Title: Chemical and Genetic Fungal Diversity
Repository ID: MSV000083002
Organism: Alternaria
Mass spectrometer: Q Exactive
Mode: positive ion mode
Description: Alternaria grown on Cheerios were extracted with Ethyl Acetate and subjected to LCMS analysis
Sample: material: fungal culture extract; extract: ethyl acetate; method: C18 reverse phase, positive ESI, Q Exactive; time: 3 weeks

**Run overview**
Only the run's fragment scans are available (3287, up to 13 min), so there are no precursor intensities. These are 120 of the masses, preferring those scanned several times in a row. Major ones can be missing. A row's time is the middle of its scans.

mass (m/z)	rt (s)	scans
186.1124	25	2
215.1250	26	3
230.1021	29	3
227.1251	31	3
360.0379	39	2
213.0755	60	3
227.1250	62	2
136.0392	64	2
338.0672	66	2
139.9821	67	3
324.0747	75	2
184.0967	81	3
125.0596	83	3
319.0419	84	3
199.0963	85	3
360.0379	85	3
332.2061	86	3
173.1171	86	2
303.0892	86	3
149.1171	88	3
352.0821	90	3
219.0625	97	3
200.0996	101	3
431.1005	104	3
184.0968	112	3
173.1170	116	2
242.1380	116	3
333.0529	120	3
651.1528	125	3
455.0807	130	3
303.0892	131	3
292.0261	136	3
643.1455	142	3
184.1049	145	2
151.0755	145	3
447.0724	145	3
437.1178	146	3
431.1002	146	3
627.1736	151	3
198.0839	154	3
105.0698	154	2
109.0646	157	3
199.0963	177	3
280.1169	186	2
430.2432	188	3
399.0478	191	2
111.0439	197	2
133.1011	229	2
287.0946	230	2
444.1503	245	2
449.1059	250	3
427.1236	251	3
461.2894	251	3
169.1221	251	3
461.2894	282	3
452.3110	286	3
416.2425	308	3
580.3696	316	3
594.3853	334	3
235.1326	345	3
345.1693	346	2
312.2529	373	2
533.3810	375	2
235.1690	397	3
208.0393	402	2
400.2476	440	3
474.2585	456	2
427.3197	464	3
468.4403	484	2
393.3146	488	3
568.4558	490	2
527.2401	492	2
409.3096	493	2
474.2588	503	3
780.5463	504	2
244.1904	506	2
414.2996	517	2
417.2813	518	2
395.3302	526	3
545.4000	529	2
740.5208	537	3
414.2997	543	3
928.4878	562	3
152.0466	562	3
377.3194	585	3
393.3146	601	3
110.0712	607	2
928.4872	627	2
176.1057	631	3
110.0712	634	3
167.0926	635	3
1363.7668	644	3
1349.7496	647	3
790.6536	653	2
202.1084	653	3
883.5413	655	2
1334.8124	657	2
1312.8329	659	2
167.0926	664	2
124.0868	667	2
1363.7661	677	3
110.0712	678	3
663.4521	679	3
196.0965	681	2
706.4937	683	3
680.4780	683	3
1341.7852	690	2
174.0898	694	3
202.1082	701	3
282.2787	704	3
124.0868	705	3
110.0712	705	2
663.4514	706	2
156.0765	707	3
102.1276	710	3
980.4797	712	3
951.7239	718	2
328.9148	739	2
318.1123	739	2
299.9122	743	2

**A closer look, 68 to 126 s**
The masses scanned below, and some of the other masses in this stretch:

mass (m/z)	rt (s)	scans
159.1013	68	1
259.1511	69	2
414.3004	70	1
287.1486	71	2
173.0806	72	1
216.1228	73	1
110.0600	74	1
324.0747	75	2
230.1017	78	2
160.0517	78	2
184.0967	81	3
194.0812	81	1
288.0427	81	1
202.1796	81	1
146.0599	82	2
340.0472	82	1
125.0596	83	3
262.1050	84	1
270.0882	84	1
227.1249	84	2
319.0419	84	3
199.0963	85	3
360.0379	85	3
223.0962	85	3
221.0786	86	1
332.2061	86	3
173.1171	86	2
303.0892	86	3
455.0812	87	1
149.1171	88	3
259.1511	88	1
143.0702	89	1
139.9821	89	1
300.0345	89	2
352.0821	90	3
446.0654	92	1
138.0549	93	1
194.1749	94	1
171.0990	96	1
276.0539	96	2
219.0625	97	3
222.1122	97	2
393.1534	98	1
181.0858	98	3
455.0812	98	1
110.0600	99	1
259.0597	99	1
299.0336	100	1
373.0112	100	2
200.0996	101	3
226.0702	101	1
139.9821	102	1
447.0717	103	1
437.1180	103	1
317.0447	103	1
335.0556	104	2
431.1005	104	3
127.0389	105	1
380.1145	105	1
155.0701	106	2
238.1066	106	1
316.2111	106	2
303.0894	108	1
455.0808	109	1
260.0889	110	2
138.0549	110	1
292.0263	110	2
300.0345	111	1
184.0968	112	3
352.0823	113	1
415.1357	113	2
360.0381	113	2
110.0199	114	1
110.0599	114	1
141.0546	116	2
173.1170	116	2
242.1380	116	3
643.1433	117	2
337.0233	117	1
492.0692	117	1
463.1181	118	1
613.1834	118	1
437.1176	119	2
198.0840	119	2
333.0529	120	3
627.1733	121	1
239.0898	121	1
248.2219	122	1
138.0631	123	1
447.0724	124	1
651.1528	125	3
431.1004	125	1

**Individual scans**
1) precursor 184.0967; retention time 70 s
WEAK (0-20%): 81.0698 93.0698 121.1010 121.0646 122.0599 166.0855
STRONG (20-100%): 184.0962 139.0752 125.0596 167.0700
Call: C9H14NO3+; most likely C9H13NO3 as [M+H]+. No structure assigned. (p = 0.91).
Ranked candidates for C9H13NO3 [M+H]+:
  3-Aipta, CC(=O)C1=C(O)C(C(C)C)NC1=O (0.19)
  not listed (0.81)
Peak formulas, by exact mass:
  m/z 81.0698 C6H9+
  m/z 93.0698 C7H9+ loss of C2H5NO3
  m/z 121.0646 C8H9O+ loss of CH5NO2
  m/z 122.0599 C7H8NO+ loss of C2H6O2
  m/z 125.0596 C7H9O2+ loss of C2H5NO
  m/z 139.0752 C8H11O2+ loss of CH3NO
  m/z 166.0855 C9H12NO2+ loss of H2O
  m/z 167.0700 C9H11O3+ loss of NH3
  m/z 184.0962 precursor

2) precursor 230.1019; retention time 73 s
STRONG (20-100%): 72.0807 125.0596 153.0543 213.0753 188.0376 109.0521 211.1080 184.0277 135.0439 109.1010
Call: The ion is C10H16NO5+. (p = 1.00).
Peak formulas, by exact mass:
  m/z 109.1010 C8H13+
  m/z 125.0596 C7H9O2+
  m/z 135.0439 C8H7O2+
  m/z 153.0543 C8H9O3+ loss of C2H7NO2
  m/z 213.0753 C10H13O5+ loss of NH3

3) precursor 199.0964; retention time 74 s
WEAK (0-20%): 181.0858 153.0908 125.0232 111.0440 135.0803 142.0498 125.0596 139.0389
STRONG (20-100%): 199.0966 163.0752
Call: The ion is C10H15O4+. (p = 1.00).
Peak formulas, by exact mass:
  m/z 111.0440 C6H7O2+ loss of C4H8O2
  m/z 125.0232 C6H5O3+ loss of C4H10O
  m/z 125.0596 C7H9O2+ loss of C3H6O2
  m/z 135.0803 C9H11O+ loss of CH2O2 + H2O
  m/z 139.0389 C7H7O3+ loss of C3H8O
  m/z 153.0908 C9H13O2+ loss of CH2O2
  m/z 163.0752 C10H11O2+ loss of 2 H2O
  m/z 181.0858 C10H13O3+ loss of H2O
  m/z 199.0966 precursor

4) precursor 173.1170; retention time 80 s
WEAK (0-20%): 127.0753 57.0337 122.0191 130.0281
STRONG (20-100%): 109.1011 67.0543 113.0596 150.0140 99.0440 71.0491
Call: C9H17O3+; most likely C9H16O3 as [M+H]+. No structure assigned. (p = 0.97).
Peak formulas, by exact mass:
  m/z 57.0337 C3H5O+
  m/z 67.0543 C5H7+
  m/z 71.0491 C4H7O+
  m/z 99.0440 C5H7O2+ loss of C4H10O
  m/z 109.1011 C8H13+ loss of CH2O2 + H2O
  m/z 113.0596 C6H9O2+ loss of C3H8O
  m/z 127.0753 C7H11O2+ loss of C2H6O

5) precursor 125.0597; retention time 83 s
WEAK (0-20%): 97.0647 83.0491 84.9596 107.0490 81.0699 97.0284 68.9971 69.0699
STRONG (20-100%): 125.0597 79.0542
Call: The ion is C7H9O2+. (p = 1.00).
Peak formulas, by exact mass:
  m/z 68.9971 C3HO2+ loss of C4H8
  m/z 69.0699 C5H9+ loss of C2O2
  m/z 79.0542 C6H7+ loss of CH2O2
  m/z 81.0699 C6H9+ loss of CO2
  m/z 83.0491 C5H7O+ loss of C2H2O
  m/z 97.0284 C5H5O2+ loss of C2H4
  m/z 97.0647 C6H9O+ loss of CO
  m/z 107.0490 C7H7O+ loss of H2O
  m/z 125.0597 precursor

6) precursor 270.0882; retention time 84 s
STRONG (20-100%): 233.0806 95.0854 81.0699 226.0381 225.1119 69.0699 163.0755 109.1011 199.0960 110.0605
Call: Fragments with one fitting formula: 109.1011 C8H13+, 95.0854 C7H11+, 81.0699 C6H9+, 69.0699 C5H9+. Tentative formulas, best first: C12H17NO4P+, score 0.39.

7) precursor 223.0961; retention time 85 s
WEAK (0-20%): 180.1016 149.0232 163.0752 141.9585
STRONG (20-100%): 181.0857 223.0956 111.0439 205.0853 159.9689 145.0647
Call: C12H15O4+; most likely C12H14O4 as [M+H]+. No structure assigned. (p = 0.88).
Peak formulas, by exact mass:
  m/z 111.0439 C6H7O2+
  m/z 145.0647 C10H9O+ loss of C2H6O3
  m/z 149.0232 C8H5O3+ loss of C4H10O
  m/z 163.0752 C10H11O2+ loss of C2H4O2
  m/z 181.0857 C10H13O3+ loss of C2H2O
  m/z 205.0853 C12H13O3+ loss of H2O
  m/z 223.0956 precursor

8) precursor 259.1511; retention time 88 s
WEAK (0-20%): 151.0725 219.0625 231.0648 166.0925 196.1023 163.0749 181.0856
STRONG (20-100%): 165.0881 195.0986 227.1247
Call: C9H19N6O3+; most likely C9H18N6O3 as [M+H]+. No structure assigned. (p = 0.97). Likely class: Triazines.
Ranked candidates for C9H18N6O3 [M+H]+:
  COCNc1nc(NCOC)nc(NCOC)n1 (0.45)
  COCNc1nc(N)nc(N(COC)COC)n1 (0.24)
  not listed (0.31)
Peak formulas, by exact mass:
  m/z 165.0881 C6H9N6+
  m/z 195.0986 C7H11N6O+
  m/z 227.1247 C8H15N6O2+ loss of CH4O

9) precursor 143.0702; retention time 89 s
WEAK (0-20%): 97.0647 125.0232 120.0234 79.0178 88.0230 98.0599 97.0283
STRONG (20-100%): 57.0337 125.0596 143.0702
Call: The ion is C7H11O3+. (p = 1.00).
Peak formulas, by exact mass:
  m/z 57.0337 C3H5O+ loss of C4H6O2
  m/z 79.0178 C5H3O+
  m/z 97.0647 C6H9O+ loss of CH2O2
  m/z 125.0596 C7H9O2+ loss of H2O
  m/z 143.0702 precursor

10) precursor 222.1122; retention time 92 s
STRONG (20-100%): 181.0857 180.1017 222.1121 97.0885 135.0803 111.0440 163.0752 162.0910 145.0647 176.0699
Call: The ion is C12H16NO3+. (p = 1.00).
Peak formulas, by exact mass:
  m/z 111.0440 C6H7O2+
  m/z 135.0803 C9H11O+ loss of C3H5NO2
  m/z 145.0647 C10H9O+ loss of C2H7NO2
  m/z 162.0910 C10H12NO+ loss of C2H4O2
  m/z 163.0752 C10H11O2+ loss of C2H5NO
  m/z 176.0699 C10H10NO2+ loss of C2H6O
  m/z 180.1017 C10H14NO2+ loss of C2H2O
  m/z 181.0857 C10H13O3+ loss of C2H3N
  m/z 222.1121 precursor

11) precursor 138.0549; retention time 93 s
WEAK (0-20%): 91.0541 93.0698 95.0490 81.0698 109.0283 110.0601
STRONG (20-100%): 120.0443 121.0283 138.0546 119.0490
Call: The ion is C7H8NO2+. (p = 1.00).
Peak formulas, by exact mass:
  m/z 95.0490 C6H7O+ loss of HNCO
  m/z 109.0283 C6H5O2+ loss of CH3N
  m/z 110.0601 C6H8NO+ loss of CO
  m/z 120.0443 C7H6NO+ loss of H2O
  m/z 121.0283 C7H5O2+ loss of NH3
  m/z 138.0546 precursor

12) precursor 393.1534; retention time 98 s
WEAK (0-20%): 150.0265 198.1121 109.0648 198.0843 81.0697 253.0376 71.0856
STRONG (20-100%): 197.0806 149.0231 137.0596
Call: The ion is C20H25O8+. (p = 0.99).
Peak formulas, by exact mass:
  m/z 81.0697 C6H9+
  m/z 109.0648 C7H9O+
  m/z 137.0596 C8H9O2+
  m/z 149.0231 C8H5O3+
  m/z 197.0806 C10H13O4+

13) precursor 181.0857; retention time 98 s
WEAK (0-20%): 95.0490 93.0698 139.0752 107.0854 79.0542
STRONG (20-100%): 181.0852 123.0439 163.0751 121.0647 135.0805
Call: The ion is C10H13O3+. (p = 1.00).
Peak formulas, by exact mass:
  m/z 79.0542 C6H7+
  m/z 93.0698 C7H9+ loss of C3H4O3
  m/z 95.0490 C6H7O+ loss of C4H6O2
  m/z 107.0854 C8H11+ loss of C2H2O3
  m/z 121.0647 C8H9O+ loss of C2H4O2
  m/z 123.0439 C7H7O2+ loss of C3H6O
  m/z 135.0805 C9H11O+ loss of CH2O2
  m/z 139.0752 C8H11O2+ loss of C2H2O
  m/z 163.0751 C10H11O2+ loss of H2O
  m/z 181.0852 precursor

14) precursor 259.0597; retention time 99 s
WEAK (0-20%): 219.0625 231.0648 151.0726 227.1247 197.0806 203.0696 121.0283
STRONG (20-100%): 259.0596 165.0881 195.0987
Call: The ion is C14H11O5+. This scan alone may not settle the call.

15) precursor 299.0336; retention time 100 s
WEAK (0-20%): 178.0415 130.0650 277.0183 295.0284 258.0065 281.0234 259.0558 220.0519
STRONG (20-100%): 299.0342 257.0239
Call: C13H13Cl2N2O2+; most likely C13H12Cl2N2O2 as [M+H]+. No structure assigned. (p = 0.82).
Peak formulas, by exact mass:
  m/z 130.0650 C9H8N+
  m/z 178.0415 C10H9ClN+
  m/z 220.0519 C12H11ClNO+ loss of CH2ClNO
  m/z 257.0239 C11H11Cl2N2O+ loss of C2H2O
  m/z 281.0234 C13H11Cl2N2O+ loss of H2O
  m/z 299.0342 precursor

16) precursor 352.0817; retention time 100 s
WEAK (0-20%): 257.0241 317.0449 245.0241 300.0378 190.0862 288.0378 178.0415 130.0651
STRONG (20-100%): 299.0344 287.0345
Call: [M+NH4]+ of C13H16Cl2N2O4; best candidate, uncertain: CC(=O)Nc1ccc(C(O)C(CO)NC(=O)C(Cl)Cl)cc1. (p = 0.67). Likely class: Benzene and substituted derivatives.
Ranked candidates for C13H16Cl2N2O4 [M+NH4]+:
  CC(=O)Nc1ccc(C(O)C(CO)NC(=O)C(Cl)Cl)cc1 (0.67)
  CC(=O)Nc1cccc(C(O)C(CO)NC(=O)C(Cl)Cl)c1 (in silico) (0.03)
  not listed (0.30)
Peak formulas, by exact mass:
  m/z 130.0651 C9H8N+
  m/z 178.0415 C10H9ClN+
  m/z 190.0862 C11H12NO2+
  m/z 245.0241 C10H11Cl2N2O+
  m/z 257.0241 C11H11Cl2N2O+
  m/z 287.0345 C12H13Cl2N2O2+
  m/z 299.0344 C13H13Cl2N2O2+ loss of 2 H2O + NH3
  m/z 317.0449 C13H15Cl2N2O3+ loss of H2O + NH3

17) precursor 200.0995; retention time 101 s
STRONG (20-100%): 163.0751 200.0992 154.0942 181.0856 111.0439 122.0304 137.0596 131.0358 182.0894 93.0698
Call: C10H15O4+; most likely C10H14O4 as [M+H]+. No structure assigned. The selected precursor is its M+1 isotope peak. (p = 0.86)

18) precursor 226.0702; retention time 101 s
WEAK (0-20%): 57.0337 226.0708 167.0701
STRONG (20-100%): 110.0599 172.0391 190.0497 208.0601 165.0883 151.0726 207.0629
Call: C10H12NO5+; most likely C10H11NO5 as [M+H]+. No structure assigned. (p = 0.97).
Ranked candidates for C10H11NO5 [M+H]+:
  O=C(O)CC(O)C(=O)Nc1ccccc1O (in silico) (0.07)
  O=C(CC(O)C(=O)O)Nc1ccccc1O (in silico) (0.03)
  not listed (0.90)
Peak formulas, by exact mass:
  m/z 57.0337 C3H5O+
  m/z 110.0599 C6H8NO+
  m/z 167.0701 C9H11O3+ loss of CHNO2
  m/z 172.0391 C10H6NO2+ loss of 3 H2O
  m/z 190.0497 C10H8NO3+ loss of 2 H2O
  m/z 208.0601 C10H10NO4+ loss of H2O
  m/z 226.0708 precursor

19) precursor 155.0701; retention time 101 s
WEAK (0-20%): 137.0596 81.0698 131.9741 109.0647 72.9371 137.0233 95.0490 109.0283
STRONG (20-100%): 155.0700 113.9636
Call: C8H11O3+; most likely C8H10O3 as [M+H]+. No structure assigned. (p = 0.76).
Peak formulas, by exact mass:
  m/z 81.0698 C6H9+ loss of C2H2O3
  m/z 95.0490 C6H7O+ loss of C2H4O2
  m/z 109.0283 C6H5O2+ loss of C2H6O
  m/z 109.0647 C7H9O+ loss of CH2O2
  m/z 137.0596 C8H9O2+ loss of H2O
  m/z 155.0700 precursor

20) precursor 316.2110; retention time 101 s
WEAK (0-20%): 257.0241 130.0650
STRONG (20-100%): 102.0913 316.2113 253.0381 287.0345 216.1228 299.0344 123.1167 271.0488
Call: [M+H]+ of C16H29NO5; a weak lead is COC(=O)CCC(=O)OCCN1C(C)(C)CC(O)CC1(C)C or something close to it. (p = 0.51).
Ranked candidates for C16H29NO5 [M+H]+:
  COC(=O)CCC(=O)OCCN1C(C)(C)CC(O)CC1(C)C (0.12)
  C=C(CC(=O)OC)OOCCN1C(C)(C)CC(O)CC1(C)C (0.03)
  not listed (0.85)
Peak formulas, by exact mass:
  m/z 102.0913 C5H12NO+
  m/z 123.1167 C9H15+
  m/z 130.0650 C9H8N+
  m/z 216.1228 C10H18NO4+
  m/z 316.2113 precursor

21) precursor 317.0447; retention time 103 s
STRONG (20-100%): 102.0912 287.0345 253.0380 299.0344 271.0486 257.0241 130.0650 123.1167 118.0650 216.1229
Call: C13H15Cl2N2O3+; most likely C13H14Cl2N2O3 as [M+H]+. No structure assigned. (p = 0.87).
Peak formulas, by exact mass:
  m/z 102.0912 C5H12NO+
  m/z 118.0650 C8H8N+
  m/z 123.1167 C9H15+
  m/z 130.0650 C9H8N+
  m/z 257.0241 C11H11Cl2N2O+ loss of C2H4O2
  m/z 287.0345 C12H13Cl2N2O2+ loss of CH2O
  m/z 299.0344 C13H13Cl2N2O2+ loss of H2O

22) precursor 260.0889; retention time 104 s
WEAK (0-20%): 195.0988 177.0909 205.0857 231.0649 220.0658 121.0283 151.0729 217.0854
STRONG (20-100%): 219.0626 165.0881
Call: Tentative composition C12H15NNaO4+. This scan alone may not settle the call. (p = 0.76).
Ranked candidates for C12H15NO4 [M+Na]+:
  2-[(4-propoxybenzoyl)amino]acetic acid, CCCOc1ccc(C(=O)NCC(=O)O)cc1 (0.06)
  CCOC(=O)CNC(=O)c1ccc(OC)cc1 (0.06)
  2-[(4-propan-2-yloxybenzoyl)amino]acetic acid, CC(C)Oc1ccc(C(=O)NCC(=O)O)cc1 (0.03)
  not listed (0.85)
Peak formulas, by exact mass:
  m/z 121.0283 C7H5O2+
  m/z 151.0729 C7H12NaO2+
  m/z 177.0909 C11H13O2+ loss of CH2NNaO2
  m/z 205.0857 C12H13O3+ loss of H2NNaO
  m/z 219.0626 C10H12NaO4+ loss of C2H3N

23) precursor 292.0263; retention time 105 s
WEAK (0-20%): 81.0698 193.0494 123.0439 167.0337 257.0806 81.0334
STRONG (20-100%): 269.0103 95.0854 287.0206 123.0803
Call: Probably not a sample metabolite as such: calcium adduct ion, CaC9H15NO5Cl+. (p = 0.56)

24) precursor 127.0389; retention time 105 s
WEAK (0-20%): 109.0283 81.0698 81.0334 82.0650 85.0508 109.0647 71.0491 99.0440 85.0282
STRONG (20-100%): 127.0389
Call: Losses from the precursor: H2O to 109.0283, CO to 99.0440, C2H2O to 85.0282, CH2O2 to 81.0334. Fragments with one fitting formula: 109.0283 C6H5O2+, 99.0440 C5H7O2+, 85.0282 C4H5O2+, 81.0334 C5H5O+, 71.0491 C4H7O+.

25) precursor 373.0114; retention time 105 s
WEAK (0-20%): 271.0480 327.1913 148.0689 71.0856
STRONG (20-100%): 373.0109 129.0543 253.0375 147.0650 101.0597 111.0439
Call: Fragments with one fitting formula: 147.0650 C6H11O4+, 129.0543 C6H9O3+, 111.0439 C6H7O2+, 101.0597 C5H9O2+, 71.0856 C5H11+.

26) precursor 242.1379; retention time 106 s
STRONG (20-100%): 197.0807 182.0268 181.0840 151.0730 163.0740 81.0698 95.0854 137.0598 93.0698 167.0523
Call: Tentative composition C12H20NO4+. This scan alone may not settle the call. (p = 0.82).
Peak formulas, by exact mass:
  m/z 81.0698 C6H9+
  m/z 93.0698 C7H9+
  m/z 95.0854 C7H11+
  m/z 137.0598 C8H9O2+
  m/z 197.0807 C10H13O4+ loss of C2H7N

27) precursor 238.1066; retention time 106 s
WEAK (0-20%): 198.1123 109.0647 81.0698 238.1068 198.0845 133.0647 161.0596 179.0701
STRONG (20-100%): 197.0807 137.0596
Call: The ion is C12H16NO4+. (p = 0.95).
Peak formulas, by exact mass:
  m/z 81.0698 C6H9+
  m/z 109.0647 C7H9O+
  m/z 133.0647 C9H9O+
  m/z 137.0596 C8H9O2+
  m/z 197.0807 C10H13O4+ loss of C2H3N
  m/z 238.1068 precursor

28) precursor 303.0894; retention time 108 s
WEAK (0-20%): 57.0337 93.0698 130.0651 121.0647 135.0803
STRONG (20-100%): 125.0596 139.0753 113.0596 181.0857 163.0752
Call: Fragments with one fitting formula: 139.0753 C8H11O2+, 135.0803 C9H11O+, 130.0651 C9H8N+, 125.0596 C7H9O2+, 121.0647 C8H9O+, 113.0596 C6H9O2+, 93.0698 C7H9+, 57.0337 C3H5O+. Tentative formulas, best first: C13H19O6S+, score 0.30; C16H16ClN2O2+, score 0.12.

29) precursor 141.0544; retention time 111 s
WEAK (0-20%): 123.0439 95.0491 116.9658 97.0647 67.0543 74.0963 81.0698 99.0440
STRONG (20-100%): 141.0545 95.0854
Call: C7H9O3+; most likely C7H8O3 as [M+H]+. No structure assigned. (p = 0.74).
Peak formulas, by exact mass:
  m/z 67.0543 C5H7+ loss of C2H2O3
  m/z 95.0491 C6H7O+ loss of CH2O2
  m/z 97.0647 C6H9O+ loss of CO2
  m/z 99.0440 C5H7O2+ loss of C2H2O
  m/z 123.0439 C7H7O2+ loss of H2O
  m/z 141.0545 precursor

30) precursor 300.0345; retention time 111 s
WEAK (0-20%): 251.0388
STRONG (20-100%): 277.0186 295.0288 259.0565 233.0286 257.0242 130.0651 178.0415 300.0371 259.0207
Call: Fragments with one fitting formula: 130.0651 C9H8N+. Often a marker: 130.0651 (indole methylene); isomers are possible.

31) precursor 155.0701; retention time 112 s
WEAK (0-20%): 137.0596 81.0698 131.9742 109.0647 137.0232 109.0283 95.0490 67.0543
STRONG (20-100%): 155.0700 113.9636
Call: C8H11O3+; most likely C8H10O3 as [M+H]+. No structure assigned. (p = 0.76).
Peak formulas, by exact mass:
  m/z 67.0543 C5H7+ loss of C3H4O3
  m/z 81.0698 C6H9+ loss of C2H2O3
  m/z 95.0490 C6H7O+ loss of C2H4O2
  m/z 109.0283 C6H5O2+ loss of C2H6O
  m/z 109.0647 C7H9O+ loss of CH2O2
  m/z 137.0596 C8H9O2+ loss of H2O
  m/z 155.0700 precursor

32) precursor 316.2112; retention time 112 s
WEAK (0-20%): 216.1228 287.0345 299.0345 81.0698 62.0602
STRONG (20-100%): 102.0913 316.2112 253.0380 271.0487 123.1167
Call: Tentative composition C16H30NO5+. (p = 0.56).
Ranked candidates for C16H29NO5 [M+H]+:
  COC(=O)CCC(=O)OCCN1C(C)(C)CC(O)CC1(C)C (0.19)
  C=C(CC(=O)OC)OOCCN1C(C)(C)CC(O)CC1(C)C (0.07)
  not listed (0.74)
Peak formulas, by exact mass:
  m/z 62.0602 C2H8NO+
  m/z 81.0698 C6H9+
  m/z 102.0913 C5H12NO+
  m/z 123.1167 C9H15+
  m/z 216.1228 C10H18NO4+
  m/z 316.2112 precursor

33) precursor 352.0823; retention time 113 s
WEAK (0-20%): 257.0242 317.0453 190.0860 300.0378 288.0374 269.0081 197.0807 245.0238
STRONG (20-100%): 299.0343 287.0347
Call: [M+NH4]+ of C13H16Cl2N2O4; best candidate, uncertain: CC(=O)Nc1ccc(C(O)C(CO)NC(=O)C(Cl)Cl)cc1. (p = 0.66). Likely class: Benzene and substituted derivatives.
Ranked candidates for C13H16Cl2N2O4 [M+NH4]+:
  CC(=O)Nc1ccc(C(O)C(CO)NC(=O)C(Cl)Cl)cc1 (0.66)
  CC(=O)Nc1cccc(C(O)C(CO)NC(=O)C(Cl)Cl)c1 (in silico) (0.03)
  not listed (0.31)
Peak formulas, by exact mass:
  m/z 190.0860 C11H12NO2+
  m/z 197.0807 C10H13O4+
  m/z 245.0238 C10H11Cl2N2O+
  m/z 257.0242 C11H11Cl2N2O+
  m/z 269.0081 C8H11Cl2N2O4+ loss of C5H9N
  m/z 287.0347 C12H13Cl2N2O2+
  m/z 299.0343 C13H13Cl2N2O2+ loss of 2 H2O + NH3
  m/z 317.0453 C13H15Cl2N2O3+ loss of H2O + NH3

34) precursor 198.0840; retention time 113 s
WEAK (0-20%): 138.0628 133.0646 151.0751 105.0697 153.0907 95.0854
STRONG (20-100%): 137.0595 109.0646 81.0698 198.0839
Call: C10H13O4+; most likely C10H12O4 as [M+H]+. No structure assigned. The selected precursor is its M+1 isotope peak. (p = 0.87)

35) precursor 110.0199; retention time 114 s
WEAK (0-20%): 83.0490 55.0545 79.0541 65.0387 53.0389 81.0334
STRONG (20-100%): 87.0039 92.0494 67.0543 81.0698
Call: Fragments with one fitting formula: 65.0387 C5H5+.

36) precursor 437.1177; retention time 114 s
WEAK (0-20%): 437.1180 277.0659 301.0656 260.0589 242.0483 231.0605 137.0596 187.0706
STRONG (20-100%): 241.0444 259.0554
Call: Unassigned.

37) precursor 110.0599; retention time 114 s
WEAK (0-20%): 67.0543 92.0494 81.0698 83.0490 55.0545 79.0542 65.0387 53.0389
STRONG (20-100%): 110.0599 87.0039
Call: C6H8NO+; most likely C6H7NO as [M+H]+. No structure assigned. (p = 0.90).
Peak formulas, by exact mass:
  m/z 53.0389 C4H5+ loss of C2H3NO
  m/z 55.0545 C4H7+ loss of C2HNO
  m/z 65.0387 C5H5+ loss of CH3NO
  m/z 67.0543 C5H7+ loss of HNCO
  m/z 83.0490 C5H7O+ loss of HCN
  m/z 92.0494 C6H6N+ loss of H2O
  m/z 110.0599 precursor

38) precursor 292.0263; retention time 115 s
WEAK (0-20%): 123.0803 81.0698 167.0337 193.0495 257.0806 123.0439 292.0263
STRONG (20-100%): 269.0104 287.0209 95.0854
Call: Probably not a sample metabolite as such: calcium adduct ion, CaC9H15NO5Cl+. (p = 0.56)

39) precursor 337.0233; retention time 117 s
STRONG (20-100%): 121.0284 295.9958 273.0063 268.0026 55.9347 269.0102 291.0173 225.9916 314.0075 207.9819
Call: Probably not a sample metabolite as such: iron adduct ion, FeC13H15NO6+. (p = 0.82)

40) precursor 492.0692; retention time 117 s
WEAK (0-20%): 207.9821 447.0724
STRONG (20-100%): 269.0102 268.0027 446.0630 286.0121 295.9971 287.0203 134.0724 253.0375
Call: Losses from the precursor: CH2O2 to 446.0630.

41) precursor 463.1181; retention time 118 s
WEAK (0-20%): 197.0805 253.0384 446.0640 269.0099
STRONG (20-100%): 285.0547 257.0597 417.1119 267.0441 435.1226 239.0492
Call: Losses from the precursor: CO to 435.1226, CH2O2 to 417.1119.

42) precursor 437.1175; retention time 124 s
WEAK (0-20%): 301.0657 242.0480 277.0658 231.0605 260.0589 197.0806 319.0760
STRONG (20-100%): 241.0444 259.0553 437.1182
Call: Unknown.

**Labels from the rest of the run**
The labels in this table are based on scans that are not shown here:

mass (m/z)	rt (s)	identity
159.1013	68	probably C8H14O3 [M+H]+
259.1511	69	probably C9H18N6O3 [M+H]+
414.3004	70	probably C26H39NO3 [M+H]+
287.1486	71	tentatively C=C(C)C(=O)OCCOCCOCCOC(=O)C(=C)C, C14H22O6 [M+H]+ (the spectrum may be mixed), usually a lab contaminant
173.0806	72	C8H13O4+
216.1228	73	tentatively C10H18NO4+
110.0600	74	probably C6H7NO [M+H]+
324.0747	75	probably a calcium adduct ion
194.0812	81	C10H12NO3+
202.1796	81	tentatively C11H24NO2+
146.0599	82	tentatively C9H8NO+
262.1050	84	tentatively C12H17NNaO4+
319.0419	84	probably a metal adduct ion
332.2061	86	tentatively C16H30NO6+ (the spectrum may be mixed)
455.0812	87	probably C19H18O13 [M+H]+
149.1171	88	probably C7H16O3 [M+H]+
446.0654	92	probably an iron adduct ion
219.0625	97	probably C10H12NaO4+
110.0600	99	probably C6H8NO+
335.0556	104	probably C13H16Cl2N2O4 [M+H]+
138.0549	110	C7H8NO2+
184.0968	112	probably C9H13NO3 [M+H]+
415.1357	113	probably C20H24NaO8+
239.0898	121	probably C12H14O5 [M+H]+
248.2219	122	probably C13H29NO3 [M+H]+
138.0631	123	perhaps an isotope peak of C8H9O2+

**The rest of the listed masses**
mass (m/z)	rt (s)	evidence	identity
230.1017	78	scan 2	C10H16NO5+
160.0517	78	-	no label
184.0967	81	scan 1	probably C9H13NO3 [M+H]+
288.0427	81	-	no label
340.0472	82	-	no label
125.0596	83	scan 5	C7H9O2+
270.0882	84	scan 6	no label
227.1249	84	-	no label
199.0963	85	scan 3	C10H15O4+
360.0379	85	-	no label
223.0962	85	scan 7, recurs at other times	probably C12H14O4 [M+H]+ (perhaps background, or a peak's tail)
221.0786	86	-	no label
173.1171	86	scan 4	probably C9H16O3 [M+H]+
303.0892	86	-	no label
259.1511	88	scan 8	probably C9H18N6O3 [M+H]+
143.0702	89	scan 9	C7H11O3+
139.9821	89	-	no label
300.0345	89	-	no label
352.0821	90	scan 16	tentatively CC(=O)Nc1ccc(C(O)C(CO)NC(=O)C(Cl)Cl)cc1, C13H16Cl2N2O4 [M+NH4]+
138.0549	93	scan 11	C7H8NO2+
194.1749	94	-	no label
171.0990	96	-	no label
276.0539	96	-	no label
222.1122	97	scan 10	C12H16NO3+
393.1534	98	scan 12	C20H25O8+
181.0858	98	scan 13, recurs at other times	C10H13O3+ (perhaps background, or a peak's tail)
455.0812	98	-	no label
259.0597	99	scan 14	probably C14H11O5+
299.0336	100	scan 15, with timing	probably [M+H-2H2O]+ of the molecule that gives 335.0556 (C13H16Cl2N2O4)
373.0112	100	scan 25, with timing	probably [M+K]+ of the molecule that gives 335.0556 (C13H16Cl2N2O4)
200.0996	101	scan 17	perhaps an isotope peak of C10H15O4+
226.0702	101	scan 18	probably C10H11NO5 [M+H]+
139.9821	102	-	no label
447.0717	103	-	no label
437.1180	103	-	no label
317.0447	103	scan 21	probably C13H14Cl2N2O3 [M+H]+
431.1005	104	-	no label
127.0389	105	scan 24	no label
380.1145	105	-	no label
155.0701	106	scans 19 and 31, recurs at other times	probably C8H10O3 [M+H]+ (perhaps background, or a peak's tail)
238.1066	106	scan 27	C12H16NO4+
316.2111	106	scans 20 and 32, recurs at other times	tentatively COC(=O)CCC(=O)OCCN1C(C)(C)CC(O)CC1(C)C or an isomer, C16H29NO5 [M+H]+, usually a lab contaminant (perhaps background, or a peak's tail)
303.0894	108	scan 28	no label
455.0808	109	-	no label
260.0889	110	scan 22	tentatively C12H15NNaO4+
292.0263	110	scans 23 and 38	probably a calcium adduct ion
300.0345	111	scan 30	no label
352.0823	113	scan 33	tentatively CC(=O)Nc1ccc(C(O)C(CO)NC(=O)C(Cl)Cl)cc1, C13H16Cl2N2O4 [M+NH4]+
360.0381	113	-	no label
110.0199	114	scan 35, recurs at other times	no label (perhaps background, or a peak's tail)
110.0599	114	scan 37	probably C6H7NO [M+H]+
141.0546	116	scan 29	probably C7H8O3 [M+H]+
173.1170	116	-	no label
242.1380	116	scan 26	tentatively C12H20NO4+
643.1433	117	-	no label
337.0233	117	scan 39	probably an iron adduct ion
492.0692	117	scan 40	no label
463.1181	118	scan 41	no label
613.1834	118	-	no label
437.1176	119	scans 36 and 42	no label
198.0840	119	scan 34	perhaps an isotope peak of C10H13O4+
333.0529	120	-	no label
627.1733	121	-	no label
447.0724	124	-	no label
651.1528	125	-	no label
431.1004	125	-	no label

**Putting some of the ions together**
- At 104 s, 3 masses probably come from one molecule, C13H16Cl2N2O4: 335.0556 [M+H]+, 373.0112 [M+K]+ and 299.0336 [M+H-2H2O]+.